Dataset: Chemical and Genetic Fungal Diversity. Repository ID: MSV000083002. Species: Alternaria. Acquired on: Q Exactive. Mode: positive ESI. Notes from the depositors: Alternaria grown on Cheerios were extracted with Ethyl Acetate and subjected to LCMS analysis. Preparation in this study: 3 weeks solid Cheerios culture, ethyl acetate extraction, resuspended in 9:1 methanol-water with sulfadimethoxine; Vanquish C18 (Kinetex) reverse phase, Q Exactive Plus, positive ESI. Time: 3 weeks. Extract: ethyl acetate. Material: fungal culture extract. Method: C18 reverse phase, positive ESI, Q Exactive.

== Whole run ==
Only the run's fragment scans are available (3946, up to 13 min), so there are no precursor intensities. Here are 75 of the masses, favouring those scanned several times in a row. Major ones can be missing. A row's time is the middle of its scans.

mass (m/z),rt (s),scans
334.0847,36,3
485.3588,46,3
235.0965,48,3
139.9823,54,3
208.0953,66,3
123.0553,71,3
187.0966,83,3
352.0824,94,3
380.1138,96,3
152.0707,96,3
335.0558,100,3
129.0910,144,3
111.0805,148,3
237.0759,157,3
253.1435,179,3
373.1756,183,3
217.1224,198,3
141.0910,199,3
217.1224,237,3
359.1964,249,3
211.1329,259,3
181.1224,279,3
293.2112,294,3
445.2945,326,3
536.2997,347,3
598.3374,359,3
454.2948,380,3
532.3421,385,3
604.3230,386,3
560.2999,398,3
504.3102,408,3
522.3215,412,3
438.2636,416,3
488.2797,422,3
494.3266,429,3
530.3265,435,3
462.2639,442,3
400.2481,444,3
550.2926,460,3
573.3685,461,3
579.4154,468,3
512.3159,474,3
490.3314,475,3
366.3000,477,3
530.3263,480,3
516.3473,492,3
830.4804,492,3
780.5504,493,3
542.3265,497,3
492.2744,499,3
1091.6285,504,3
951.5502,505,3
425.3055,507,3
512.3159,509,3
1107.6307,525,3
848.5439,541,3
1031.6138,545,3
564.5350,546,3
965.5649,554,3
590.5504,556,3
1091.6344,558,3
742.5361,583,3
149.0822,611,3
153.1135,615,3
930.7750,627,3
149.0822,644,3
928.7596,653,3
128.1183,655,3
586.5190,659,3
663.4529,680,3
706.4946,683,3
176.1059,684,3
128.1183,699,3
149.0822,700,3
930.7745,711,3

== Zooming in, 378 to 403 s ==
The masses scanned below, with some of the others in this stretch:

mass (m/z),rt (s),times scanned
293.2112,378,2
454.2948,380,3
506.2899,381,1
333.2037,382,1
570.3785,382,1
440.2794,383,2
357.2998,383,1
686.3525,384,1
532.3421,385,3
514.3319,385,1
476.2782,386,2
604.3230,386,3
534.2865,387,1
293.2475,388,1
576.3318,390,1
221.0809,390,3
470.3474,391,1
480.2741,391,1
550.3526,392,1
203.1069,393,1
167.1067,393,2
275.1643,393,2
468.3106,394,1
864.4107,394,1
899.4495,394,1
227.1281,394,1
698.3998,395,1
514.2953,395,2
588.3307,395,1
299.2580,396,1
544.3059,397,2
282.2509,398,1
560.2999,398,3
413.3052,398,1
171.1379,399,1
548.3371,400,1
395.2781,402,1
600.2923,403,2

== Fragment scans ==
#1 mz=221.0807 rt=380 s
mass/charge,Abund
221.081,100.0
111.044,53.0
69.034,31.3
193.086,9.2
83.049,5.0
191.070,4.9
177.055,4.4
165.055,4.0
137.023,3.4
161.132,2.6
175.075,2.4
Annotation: Ion formula C12H13O4+; adduct and structure open. Confidence 0.99.

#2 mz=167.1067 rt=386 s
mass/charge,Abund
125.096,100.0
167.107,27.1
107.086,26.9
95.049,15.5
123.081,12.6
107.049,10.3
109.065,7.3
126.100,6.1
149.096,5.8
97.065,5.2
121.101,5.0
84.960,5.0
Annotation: Assigned ions: 125.096 C8H13O+, 107.086 C8H11+, 95.049 C6H7O+. Ion formula C10H15O2+; adduct and structure open. Confidence 1.00.

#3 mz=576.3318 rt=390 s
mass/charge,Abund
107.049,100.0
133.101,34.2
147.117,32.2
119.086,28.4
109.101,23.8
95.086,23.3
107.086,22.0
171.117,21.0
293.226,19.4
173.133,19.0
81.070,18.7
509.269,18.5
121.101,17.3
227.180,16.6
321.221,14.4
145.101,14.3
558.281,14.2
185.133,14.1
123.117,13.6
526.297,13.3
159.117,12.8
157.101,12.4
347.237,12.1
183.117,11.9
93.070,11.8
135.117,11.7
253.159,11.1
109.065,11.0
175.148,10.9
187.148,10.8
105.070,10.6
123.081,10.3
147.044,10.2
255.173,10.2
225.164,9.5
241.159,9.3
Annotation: Tentative composition C35H46NO6+. Confidence 0.57.

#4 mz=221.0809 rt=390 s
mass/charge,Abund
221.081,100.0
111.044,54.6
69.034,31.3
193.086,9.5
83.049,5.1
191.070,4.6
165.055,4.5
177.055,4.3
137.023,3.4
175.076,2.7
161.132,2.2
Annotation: Fragment formulas: 193.086 C11H13O3+, 191.070 C11H11O3+, 165.055 C9H9O3+, 111.044 C6H7O2+, 83.049 C5H7O+, 69.034 C4H5O+. Ion formula C12H13O4+; adduct and structure open. Confidence 0.99.

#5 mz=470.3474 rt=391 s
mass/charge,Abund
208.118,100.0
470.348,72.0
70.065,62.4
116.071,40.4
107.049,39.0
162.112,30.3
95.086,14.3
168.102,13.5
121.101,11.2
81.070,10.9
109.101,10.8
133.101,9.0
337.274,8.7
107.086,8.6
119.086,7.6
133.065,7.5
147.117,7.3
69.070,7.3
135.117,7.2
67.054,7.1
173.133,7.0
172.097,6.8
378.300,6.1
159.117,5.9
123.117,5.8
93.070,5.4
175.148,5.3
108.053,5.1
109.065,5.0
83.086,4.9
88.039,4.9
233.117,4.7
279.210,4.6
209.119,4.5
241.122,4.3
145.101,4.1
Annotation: Fragments: 208.118 C8H18NO5+, 116.071 C5H10NO2+, 107.049 C7H7O+, 70.065 C4H8N+. Ion formula C26H48NO6+; adduct and structure open. Confidence 0.95.

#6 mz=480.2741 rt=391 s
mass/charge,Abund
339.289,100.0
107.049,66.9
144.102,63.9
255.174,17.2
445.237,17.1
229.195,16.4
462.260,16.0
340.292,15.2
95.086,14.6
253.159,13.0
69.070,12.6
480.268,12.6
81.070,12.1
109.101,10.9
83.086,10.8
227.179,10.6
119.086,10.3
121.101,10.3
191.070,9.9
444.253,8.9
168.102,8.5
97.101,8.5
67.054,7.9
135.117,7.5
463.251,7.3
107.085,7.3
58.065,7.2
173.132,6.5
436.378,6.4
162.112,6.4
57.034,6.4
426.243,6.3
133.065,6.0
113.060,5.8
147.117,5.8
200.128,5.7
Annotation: Mass differences fit H2O + NH3 to 445.237. Ion formula C29H38NO5+; adduct and structure open. Confidence 0.96.

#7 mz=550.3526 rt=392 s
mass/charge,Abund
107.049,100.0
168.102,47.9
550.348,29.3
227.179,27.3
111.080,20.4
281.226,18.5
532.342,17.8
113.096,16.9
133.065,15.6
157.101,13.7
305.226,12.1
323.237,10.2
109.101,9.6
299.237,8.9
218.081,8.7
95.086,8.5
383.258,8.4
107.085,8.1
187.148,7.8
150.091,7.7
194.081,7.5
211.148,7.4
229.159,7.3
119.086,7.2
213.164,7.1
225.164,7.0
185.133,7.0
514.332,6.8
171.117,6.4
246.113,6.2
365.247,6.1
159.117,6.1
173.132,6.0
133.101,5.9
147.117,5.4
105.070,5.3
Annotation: Precursor ion composition C34H48NO5+; no structure assigned.

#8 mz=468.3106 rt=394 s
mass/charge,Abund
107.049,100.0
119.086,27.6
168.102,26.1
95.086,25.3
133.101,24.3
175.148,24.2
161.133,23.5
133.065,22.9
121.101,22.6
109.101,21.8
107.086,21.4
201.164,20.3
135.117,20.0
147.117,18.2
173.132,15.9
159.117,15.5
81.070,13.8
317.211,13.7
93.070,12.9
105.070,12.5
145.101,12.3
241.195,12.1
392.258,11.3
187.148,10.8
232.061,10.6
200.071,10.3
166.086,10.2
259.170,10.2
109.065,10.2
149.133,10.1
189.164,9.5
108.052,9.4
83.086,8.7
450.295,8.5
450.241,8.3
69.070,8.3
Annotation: Peaks explained: 119.086 C9H11+, 107.049 C7H7O+. Likely formula C29H41NO4 ([M+H]+, ion C29H42NO4+). Confidence 0.79.

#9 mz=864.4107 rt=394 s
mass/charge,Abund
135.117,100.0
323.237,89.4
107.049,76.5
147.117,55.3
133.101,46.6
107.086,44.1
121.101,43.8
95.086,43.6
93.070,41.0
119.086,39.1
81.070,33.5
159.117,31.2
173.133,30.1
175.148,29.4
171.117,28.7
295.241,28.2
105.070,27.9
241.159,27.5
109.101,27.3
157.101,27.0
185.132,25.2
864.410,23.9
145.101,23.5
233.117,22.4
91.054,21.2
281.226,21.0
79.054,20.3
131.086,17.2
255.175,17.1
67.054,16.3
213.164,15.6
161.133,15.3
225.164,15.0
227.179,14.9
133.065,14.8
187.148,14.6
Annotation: By mass alone: 119.086 C9H11+, 107.086 C8H11+, 107.049 C7H7O+, 95.086 C7H11+, 93.070 C7H9+.

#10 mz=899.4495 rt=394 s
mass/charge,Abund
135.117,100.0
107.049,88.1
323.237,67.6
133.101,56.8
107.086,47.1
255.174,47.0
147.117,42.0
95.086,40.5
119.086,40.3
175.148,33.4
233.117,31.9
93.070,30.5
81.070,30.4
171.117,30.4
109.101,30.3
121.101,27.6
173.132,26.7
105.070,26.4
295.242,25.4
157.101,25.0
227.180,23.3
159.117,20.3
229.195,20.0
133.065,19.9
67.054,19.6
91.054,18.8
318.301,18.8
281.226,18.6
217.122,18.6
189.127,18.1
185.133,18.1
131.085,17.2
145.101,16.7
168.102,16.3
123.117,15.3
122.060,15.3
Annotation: By mass alone: 119.086 C9H11+, 107.086 C8H11+, 107.049 C7H7O+, 95.086 C7H11+, 93.070 C7H9+.

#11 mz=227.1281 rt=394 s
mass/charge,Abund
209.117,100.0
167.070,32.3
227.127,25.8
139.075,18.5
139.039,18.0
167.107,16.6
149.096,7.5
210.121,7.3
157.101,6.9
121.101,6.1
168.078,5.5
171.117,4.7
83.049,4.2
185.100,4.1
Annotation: Assigned ions: 209.117 C12H17O3+, 167.070 C9H11O3+. Likely formula C12H18O4 ([M+H]+, ion C12H19O4+). Confidence 0.98.
Candidates for C12H18O4 [M+H]+, with the chance of each:
  Scopupyrone, COc1cc(C(C)CC(C)O)oc(=O)c1C (0.31)
  none of these (0.69)

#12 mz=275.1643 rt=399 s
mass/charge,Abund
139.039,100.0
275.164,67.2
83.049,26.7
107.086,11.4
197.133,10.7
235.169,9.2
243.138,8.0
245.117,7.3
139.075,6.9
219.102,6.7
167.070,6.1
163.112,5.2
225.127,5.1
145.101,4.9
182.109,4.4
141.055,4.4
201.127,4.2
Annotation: Peaks explained: 139.039 C7H7O3+, 83.049 C5H7O+. Ion formula C17H23O3+; adduct and structure open. Confidence 1.00.

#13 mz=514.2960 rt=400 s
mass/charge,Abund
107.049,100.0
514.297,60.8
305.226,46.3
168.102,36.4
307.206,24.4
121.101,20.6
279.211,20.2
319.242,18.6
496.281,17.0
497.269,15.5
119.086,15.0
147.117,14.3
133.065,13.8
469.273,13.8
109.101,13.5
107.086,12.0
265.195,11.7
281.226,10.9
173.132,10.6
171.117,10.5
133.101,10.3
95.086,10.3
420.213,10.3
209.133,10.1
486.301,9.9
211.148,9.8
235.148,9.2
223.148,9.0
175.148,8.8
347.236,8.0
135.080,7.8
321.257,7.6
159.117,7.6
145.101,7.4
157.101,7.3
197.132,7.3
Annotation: Mass differences fit NH3 to 497.269, CH3NO to 469.273. Tentative composition C33H40NO4+. Confidence 0.78.

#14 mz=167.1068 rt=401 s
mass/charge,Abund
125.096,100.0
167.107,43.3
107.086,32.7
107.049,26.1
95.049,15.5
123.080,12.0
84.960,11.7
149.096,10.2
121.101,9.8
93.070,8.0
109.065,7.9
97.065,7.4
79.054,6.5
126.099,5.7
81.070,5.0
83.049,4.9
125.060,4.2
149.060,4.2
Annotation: Ion formula C10H15O2+; adduct and structure open. Confidence 1.00.

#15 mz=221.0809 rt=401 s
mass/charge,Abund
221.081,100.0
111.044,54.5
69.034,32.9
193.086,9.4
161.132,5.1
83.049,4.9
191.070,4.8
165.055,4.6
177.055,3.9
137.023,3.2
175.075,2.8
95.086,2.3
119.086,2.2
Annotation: Ion formula C12H13O4+; adduct and structure open. Confidence 0.99.

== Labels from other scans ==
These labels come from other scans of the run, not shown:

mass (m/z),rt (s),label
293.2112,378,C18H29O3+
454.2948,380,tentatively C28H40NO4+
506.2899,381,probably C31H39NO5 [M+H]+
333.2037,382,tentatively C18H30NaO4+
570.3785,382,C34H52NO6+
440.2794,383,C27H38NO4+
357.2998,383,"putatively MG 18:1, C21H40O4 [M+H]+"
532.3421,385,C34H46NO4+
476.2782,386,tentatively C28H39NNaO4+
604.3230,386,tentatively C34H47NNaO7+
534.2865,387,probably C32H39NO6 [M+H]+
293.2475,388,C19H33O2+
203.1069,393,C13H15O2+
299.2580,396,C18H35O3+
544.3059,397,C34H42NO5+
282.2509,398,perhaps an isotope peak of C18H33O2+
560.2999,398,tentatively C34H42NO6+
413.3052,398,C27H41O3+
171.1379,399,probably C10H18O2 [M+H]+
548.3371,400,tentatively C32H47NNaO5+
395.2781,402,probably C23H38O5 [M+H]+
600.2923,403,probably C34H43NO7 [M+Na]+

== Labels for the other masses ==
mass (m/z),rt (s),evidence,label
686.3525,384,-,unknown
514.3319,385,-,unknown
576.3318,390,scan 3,tentatively C35H46NO6+
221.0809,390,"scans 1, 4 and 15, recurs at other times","C12H13O4+ (perhaps background, or a peak's tail)"
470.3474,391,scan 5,C26H48NO6+
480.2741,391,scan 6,C29H38NO5+
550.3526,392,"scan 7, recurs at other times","C34H48NO5+ (perhaps background, or a peak's tail)"
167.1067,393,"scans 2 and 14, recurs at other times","C10H15O2+ (perhaps background, or a peak's tail)"
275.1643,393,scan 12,C17H23O3+
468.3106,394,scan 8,probably C29H41NO4 [M+H]+
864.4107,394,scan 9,unknown
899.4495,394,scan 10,unknown
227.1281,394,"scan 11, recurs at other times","probably C12H18O4 [M+H]+ (perhaps background, or a peak's tail)"
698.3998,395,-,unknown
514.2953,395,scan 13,tentatively C33H40NO4+
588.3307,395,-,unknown